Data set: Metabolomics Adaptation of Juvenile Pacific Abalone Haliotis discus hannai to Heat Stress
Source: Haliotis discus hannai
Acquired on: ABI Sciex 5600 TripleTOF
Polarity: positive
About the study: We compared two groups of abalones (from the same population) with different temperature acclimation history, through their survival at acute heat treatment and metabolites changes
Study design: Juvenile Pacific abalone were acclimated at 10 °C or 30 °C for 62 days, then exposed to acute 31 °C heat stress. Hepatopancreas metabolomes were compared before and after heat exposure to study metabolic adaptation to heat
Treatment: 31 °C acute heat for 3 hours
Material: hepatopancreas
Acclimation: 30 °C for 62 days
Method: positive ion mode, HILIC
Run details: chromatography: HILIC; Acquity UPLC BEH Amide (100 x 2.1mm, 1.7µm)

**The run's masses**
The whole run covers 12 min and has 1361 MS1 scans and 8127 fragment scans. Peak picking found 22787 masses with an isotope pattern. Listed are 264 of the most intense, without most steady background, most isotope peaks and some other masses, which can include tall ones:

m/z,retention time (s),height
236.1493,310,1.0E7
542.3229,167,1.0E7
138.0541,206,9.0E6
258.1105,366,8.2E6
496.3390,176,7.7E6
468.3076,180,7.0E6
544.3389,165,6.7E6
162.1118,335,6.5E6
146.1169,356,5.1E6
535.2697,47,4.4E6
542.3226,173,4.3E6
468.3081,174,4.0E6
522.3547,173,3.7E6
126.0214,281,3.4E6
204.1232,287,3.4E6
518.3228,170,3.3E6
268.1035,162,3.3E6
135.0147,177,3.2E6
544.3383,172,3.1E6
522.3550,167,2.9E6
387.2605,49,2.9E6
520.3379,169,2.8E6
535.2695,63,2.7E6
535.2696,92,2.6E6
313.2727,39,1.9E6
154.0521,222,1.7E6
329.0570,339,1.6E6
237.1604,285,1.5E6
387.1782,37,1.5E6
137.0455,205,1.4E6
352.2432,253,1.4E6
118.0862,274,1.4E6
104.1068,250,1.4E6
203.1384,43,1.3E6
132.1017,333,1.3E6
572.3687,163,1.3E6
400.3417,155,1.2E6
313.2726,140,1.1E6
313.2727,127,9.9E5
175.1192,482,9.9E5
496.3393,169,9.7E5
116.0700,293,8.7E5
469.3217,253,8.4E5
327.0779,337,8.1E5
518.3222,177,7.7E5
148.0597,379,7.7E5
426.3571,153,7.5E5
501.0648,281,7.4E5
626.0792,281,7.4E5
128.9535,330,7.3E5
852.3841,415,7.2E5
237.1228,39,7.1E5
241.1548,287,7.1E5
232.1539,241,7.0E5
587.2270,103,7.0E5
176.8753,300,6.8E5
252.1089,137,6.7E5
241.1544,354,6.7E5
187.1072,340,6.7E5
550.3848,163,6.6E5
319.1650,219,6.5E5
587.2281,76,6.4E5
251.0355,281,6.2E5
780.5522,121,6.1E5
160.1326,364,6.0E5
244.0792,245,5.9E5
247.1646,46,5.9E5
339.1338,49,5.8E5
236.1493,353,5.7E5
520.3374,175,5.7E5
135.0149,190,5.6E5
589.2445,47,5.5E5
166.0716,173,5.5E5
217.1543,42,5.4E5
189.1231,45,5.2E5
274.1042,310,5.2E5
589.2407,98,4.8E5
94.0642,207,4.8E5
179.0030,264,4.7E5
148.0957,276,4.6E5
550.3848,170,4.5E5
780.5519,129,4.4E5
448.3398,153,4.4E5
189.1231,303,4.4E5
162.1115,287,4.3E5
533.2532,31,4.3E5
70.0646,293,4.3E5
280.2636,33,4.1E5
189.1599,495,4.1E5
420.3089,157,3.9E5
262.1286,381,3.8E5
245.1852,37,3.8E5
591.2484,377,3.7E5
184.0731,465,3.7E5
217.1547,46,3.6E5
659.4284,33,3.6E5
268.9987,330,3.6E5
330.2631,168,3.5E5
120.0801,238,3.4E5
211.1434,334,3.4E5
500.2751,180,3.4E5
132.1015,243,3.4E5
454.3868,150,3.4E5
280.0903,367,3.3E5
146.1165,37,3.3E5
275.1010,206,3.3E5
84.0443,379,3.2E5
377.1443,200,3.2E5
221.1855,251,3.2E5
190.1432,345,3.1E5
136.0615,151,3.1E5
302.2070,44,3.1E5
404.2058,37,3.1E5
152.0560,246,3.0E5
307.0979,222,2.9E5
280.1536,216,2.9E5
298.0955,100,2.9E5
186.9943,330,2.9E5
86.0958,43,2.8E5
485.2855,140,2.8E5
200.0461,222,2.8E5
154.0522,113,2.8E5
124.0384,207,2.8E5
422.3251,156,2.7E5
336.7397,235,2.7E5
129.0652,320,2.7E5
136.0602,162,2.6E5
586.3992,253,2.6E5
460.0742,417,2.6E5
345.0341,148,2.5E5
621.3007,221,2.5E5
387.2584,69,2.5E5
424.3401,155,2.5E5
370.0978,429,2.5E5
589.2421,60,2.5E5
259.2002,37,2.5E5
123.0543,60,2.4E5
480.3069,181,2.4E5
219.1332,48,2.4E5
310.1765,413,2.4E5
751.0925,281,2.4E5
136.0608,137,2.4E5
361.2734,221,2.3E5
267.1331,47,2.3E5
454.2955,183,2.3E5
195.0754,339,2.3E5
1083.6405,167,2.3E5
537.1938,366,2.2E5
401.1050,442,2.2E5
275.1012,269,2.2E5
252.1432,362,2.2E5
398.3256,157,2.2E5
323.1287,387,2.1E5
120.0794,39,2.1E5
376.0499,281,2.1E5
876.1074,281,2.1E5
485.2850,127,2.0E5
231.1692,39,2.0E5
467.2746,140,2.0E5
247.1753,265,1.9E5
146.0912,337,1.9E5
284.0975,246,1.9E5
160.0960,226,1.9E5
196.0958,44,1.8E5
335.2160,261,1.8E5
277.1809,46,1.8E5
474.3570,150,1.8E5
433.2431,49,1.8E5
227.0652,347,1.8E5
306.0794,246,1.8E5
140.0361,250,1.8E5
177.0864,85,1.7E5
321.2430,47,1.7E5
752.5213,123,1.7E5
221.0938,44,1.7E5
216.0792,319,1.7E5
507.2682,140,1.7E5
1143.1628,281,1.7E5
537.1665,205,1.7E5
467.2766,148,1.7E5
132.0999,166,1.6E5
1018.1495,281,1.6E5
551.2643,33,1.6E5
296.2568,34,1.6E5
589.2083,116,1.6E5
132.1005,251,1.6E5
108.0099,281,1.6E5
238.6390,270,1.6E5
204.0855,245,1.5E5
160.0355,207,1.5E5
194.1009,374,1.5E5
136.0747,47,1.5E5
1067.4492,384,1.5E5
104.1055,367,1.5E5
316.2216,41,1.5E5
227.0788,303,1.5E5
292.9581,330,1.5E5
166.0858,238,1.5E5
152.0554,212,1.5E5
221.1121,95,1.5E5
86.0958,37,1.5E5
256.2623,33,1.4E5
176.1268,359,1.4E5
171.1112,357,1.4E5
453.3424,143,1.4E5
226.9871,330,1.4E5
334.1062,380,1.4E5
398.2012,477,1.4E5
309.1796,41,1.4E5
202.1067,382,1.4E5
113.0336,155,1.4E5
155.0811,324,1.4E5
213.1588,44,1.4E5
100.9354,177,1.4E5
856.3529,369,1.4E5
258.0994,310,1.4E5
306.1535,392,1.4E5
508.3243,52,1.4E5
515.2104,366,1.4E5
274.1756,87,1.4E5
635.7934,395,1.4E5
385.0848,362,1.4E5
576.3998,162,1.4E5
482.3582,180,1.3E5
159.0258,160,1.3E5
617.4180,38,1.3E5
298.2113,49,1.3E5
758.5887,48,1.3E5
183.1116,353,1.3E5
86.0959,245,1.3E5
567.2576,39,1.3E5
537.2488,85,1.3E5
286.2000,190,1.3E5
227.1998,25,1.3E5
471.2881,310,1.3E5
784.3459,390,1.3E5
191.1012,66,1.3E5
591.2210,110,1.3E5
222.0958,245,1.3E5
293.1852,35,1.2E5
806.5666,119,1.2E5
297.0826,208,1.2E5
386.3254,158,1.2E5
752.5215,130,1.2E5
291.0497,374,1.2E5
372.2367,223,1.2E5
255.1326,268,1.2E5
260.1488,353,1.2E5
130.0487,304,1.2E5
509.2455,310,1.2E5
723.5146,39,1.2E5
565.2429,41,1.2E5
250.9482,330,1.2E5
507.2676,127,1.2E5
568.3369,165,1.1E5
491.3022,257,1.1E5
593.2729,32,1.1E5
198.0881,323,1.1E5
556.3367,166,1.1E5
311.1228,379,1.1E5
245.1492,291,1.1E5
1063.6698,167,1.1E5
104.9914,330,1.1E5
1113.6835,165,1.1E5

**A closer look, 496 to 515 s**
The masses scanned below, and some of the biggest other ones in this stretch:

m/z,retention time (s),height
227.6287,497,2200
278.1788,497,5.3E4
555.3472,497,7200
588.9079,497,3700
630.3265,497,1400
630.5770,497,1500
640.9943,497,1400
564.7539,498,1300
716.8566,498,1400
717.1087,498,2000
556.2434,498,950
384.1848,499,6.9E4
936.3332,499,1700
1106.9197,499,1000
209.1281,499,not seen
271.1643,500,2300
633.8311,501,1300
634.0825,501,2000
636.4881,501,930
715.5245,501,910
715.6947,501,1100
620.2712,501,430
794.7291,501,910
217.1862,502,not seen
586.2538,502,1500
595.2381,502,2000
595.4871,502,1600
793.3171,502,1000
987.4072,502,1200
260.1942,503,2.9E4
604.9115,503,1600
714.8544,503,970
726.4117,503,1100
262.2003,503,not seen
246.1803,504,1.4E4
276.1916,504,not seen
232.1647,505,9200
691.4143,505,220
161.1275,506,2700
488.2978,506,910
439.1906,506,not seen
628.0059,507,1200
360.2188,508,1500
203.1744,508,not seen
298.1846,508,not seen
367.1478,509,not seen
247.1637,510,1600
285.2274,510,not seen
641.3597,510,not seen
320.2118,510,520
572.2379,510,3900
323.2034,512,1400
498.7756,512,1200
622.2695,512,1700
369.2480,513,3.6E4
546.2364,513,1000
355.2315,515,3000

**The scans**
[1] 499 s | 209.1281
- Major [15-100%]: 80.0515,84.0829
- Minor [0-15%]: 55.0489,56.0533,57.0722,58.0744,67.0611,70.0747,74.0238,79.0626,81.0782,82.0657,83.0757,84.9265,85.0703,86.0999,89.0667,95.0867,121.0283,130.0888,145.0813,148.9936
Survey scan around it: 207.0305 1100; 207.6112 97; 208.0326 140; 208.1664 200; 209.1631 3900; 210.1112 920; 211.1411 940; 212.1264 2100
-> Best ion formula, uncertain: C11H17N2O2+.
Peaks:
74.0238 C2H4NO2+ loss of C9H13N
80.0515 C5H6N+ loss of C6H11NO2
82.0657 C5H8N+ loss of C6H9NO2
84.0829 C5H10N+ loss of C6H7NO2
95.0867 C7H11+ loss of C4H6N2O2
121.0283 C7H5O2+ loss of C4H12N2
130.0888 C6H12NO2+ loss of C5H5N

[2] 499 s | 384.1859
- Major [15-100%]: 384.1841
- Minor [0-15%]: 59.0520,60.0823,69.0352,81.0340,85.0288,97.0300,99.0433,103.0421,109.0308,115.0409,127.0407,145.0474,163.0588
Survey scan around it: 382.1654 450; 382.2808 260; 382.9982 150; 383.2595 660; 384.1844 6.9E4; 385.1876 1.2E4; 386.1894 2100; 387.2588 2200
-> Precursor loses C12H20O10 to 60.0823. By mass alone: 69.0352 C4H5O+, 60.0823 C3H10N+.

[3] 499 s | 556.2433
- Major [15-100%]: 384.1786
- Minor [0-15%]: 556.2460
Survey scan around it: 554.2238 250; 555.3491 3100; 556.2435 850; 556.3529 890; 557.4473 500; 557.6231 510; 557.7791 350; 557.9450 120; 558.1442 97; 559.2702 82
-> Ranked ion formulas (unconfirmed): C30H39NO7P+ 0.09. The spectrum may be mixed.

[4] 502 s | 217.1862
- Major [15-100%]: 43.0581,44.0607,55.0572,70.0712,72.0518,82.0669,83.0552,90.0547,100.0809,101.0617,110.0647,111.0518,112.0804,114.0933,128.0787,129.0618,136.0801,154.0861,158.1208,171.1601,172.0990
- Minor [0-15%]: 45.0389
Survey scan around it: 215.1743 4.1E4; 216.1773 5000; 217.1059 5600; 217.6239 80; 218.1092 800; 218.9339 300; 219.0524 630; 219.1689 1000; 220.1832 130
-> No confident match or formula.

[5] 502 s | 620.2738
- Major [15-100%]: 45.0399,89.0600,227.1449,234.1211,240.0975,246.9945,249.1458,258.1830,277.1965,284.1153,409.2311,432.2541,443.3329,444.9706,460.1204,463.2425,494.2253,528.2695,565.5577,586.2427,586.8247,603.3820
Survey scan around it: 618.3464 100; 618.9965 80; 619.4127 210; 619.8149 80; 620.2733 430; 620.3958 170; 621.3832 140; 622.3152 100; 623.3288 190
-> By mass alone: 89.0600 C4H9O2+. Ranked ion formulas (unconfirmed): C24H46NO17+ 0.12.

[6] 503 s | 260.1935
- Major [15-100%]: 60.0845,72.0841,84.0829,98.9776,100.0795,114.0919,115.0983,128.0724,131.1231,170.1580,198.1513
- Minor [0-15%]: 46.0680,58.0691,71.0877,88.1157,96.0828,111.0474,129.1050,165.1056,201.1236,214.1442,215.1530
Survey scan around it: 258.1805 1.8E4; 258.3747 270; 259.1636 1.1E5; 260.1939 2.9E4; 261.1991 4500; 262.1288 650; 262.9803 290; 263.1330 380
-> Precursor loses C3H9N to 201.1236. By mass alone: 84.0829 C5H10N+.

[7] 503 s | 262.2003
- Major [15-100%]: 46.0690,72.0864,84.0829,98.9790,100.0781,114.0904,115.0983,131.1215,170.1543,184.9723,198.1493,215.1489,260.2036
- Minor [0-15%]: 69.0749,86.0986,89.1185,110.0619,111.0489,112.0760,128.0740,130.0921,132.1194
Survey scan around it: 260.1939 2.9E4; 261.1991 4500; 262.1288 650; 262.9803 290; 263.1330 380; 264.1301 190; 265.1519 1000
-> Best ion formula, uncertain: C13H28NO4+. Some main peaks are unassigned, so the spectrum may be mixed.

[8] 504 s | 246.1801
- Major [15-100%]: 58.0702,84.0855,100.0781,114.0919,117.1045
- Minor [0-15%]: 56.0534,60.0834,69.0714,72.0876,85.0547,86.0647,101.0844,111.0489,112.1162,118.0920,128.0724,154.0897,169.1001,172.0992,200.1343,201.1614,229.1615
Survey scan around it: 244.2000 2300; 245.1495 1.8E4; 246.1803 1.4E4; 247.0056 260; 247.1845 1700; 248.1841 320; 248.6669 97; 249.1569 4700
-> Best ion formula, uncertain: C11H24N3O3+. The call may need more than this one scan. Some main peaks are unassigned, so the spectrum may be mixed.

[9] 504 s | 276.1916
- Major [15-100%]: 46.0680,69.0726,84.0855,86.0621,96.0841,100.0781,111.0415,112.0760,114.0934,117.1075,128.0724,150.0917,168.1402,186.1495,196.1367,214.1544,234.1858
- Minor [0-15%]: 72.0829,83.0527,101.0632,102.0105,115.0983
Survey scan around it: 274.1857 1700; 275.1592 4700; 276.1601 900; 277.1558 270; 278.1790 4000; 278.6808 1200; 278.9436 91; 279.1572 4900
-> Precursor loses C2H2O to 234.1858. By mass alone: 114.0934 C6H12NO+, 86.0621 C4H8NO+, 72.0829 C4H10N+.

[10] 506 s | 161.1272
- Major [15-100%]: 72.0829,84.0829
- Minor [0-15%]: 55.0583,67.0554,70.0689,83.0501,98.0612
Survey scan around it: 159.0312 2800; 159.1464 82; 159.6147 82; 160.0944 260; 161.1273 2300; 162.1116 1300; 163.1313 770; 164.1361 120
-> Ion formula C7H17N2O2+; adduct and structure open. Class: Carboxylic acids and derivatives.
Peaks:
67.0554 C5H7+
72.0829 C4H10N+ loss of C3H7NO2
83.0501 C5H7O+
84.0829 C5H10N+ loss of C2H7NO2
98.0612 C5H8NO+

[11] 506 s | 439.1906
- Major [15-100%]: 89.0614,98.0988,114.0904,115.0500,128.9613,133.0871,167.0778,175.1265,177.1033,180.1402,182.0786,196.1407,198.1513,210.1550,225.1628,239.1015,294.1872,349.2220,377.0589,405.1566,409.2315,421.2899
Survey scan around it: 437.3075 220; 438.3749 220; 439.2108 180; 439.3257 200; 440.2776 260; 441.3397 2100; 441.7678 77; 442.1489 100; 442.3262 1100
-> By mass alone: 115.0500 C4H7N2O2+, 98.0988 C6H12N+, 89.0614 C4H9O2+.

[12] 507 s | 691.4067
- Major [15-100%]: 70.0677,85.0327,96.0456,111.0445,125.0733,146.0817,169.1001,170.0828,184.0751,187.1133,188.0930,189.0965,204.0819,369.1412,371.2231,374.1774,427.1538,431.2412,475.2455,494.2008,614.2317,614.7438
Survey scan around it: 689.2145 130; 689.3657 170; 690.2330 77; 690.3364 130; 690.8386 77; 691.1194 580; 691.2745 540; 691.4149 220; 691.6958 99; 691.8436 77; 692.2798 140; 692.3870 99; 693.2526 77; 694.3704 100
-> By mass alone: 146.0817 C6H12NO3+, 125.0733 C6H9N2O+.

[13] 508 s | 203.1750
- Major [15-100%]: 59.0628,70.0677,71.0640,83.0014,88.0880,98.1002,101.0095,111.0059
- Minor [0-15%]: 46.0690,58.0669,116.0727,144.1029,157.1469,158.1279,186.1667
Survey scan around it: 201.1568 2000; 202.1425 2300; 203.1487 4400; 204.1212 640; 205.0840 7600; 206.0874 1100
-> No annotation.

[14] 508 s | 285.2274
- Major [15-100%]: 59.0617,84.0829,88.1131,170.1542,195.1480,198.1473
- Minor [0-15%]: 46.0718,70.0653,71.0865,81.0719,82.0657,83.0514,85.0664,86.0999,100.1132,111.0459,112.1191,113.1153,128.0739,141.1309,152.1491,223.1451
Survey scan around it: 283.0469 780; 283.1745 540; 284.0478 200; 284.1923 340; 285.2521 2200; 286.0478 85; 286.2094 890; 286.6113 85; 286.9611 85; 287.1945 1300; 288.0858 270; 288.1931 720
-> By mass alone: 100.1132 C6H14N+, 88.1131 C5H14N+, 84.0829 C5H10N+, 83.0514 C5H7O+, 81.0719 C6H9+, 71.0865 C5H11+, 70.0653 C4H8N+, 59.0617 C2H7N2+. Ranked ion formulas (unconfirmed): C14H29N4O2+ 0.22.

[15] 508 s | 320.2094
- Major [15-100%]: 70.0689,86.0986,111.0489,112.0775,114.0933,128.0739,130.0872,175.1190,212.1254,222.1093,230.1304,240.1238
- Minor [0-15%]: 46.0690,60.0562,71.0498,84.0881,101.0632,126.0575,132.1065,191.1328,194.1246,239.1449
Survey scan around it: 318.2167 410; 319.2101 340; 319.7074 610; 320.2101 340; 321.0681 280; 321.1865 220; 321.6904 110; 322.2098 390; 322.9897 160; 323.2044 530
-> By mass alone: 114.0933 C6H12NO+, 86.0986 C5H12N+.

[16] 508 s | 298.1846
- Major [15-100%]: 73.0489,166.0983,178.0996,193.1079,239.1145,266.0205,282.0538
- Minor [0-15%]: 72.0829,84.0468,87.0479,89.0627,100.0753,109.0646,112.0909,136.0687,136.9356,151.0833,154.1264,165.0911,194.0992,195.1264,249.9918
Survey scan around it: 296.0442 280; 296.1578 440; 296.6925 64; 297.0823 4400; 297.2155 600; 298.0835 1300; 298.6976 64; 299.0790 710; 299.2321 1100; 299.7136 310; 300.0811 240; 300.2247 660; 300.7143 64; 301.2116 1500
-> Best ion formula, uncertain: C13H24N5O3+. A better scan would help confirm this.

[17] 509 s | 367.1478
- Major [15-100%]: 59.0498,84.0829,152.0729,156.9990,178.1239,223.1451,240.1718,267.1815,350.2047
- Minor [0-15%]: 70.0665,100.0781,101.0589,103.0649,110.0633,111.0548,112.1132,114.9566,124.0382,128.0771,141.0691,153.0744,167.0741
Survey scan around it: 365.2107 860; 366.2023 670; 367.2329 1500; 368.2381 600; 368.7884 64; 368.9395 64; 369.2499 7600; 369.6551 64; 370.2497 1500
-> By mass alone: 112.1132 C7H14N+, 84.0829 C5H10N+, 70.0665 C4H8N+, 59.0498 C3H7O+.

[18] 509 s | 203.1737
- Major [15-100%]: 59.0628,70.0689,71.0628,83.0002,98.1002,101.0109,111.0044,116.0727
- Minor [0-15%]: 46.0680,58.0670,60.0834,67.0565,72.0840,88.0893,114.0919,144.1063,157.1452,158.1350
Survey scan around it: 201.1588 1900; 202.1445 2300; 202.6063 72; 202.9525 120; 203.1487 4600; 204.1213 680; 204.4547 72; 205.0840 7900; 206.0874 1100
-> No annotation.

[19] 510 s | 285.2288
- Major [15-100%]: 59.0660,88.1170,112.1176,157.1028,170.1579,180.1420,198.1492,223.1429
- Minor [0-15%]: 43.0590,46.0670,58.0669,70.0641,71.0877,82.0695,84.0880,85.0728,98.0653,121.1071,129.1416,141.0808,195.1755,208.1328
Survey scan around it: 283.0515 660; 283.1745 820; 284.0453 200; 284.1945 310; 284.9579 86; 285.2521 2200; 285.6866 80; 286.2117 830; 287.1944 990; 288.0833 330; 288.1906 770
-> By mass alone: 71.0877 C5H11+, 70.0641 C4H8N+, 58.0669 C3H8N+, 46.0670 C2H8N+.

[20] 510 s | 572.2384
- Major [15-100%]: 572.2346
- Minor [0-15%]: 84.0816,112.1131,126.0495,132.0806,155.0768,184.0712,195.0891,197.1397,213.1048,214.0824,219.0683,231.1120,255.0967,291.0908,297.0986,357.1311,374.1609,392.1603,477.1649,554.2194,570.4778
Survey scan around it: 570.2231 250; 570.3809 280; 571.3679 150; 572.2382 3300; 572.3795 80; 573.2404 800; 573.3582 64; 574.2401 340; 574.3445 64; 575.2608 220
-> By mass alone: 112.1131 C7H14N+, 84.0816 C5H10N+.

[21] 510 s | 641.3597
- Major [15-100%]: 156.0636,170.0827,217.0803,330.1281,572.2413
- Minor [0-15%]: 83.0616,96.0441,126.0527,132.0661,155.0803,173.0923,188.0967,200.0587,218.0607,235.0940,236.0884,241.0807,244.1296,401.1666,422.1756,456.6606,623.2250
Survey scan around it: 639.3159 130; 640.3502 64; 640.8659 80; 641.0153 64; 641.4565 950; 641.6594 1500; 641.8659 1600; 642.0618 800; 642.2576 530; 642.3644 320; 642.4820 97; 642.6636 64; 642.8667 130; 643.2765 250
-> By mass alone: 132.0661 C5H10NO3+, 83.0616 C4H7N2+.

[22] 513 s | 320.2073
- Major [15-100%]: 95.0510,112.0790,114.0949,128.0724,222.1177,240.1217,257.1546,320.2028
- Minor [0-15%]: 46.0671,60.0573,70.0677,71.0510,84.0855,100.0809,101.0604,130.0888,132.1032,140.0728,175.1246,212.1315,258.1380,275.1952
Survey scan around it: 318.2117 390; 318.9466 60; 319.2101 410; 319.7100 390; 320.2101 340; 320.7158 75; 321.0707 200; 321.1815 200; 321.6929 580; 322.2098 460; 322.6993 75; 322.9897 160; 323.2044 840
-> By mass alone: 130.0888 C6H12NO2+, 95.0510 C6H7O+, 71.0510 C4H7O+, 46.0671 C2H8N+. The spectrum may be mixed.

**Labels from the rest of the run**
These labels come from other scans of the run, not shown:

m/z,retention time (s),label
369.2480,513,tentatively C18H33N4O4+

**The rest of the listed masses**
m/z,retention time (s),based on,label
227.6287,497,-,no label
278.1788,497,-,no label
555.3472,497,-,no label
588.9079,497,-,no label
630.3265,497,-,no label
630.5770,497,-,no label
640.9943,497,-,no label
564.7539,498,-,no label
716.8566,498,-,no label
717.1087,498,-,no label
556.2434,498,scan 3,no label
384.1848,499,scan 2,no label
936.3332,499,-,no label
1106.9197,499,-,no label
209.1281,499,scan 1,"tentatively C11H17N2O2+ (not in the survey scan, so doubtful)"
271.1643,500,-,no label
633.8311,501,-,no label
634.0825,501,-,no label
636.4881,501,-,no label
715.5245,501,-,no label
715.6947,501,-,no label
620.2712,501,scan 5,no label
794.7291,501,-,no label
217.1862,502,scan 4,no label
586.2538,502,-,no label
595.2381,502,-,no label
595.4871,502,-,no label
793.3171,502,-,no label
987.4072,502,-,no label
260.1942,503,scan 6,no label
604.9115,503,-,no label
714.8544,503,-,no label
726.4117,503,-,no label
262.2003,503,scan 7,"tentatively C13H28NO4+ (the spectrum may be mixed) (not in the survey scan, so doubtful)"
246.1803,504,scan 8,tentatively C11H24N3O3+ (the spectrum may be mixed)
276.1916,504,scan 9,no label
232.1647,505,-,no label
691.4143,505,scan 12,no label
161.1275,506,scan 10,C7H17N2O2+
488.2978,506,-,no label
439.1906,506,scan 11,no label
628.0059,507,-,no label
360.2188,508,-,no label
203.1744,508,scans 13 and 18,no label
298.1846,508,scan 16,"tentatively C13H24N5O3+ (not in the survey scan, so doubtful)"
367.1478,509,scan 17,no label
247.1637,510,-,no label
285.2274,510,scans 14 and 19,no label
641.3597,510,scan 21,no label
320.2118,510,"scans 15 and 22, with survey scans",probably an isotope peak of 318.2129
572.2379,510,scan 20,no label
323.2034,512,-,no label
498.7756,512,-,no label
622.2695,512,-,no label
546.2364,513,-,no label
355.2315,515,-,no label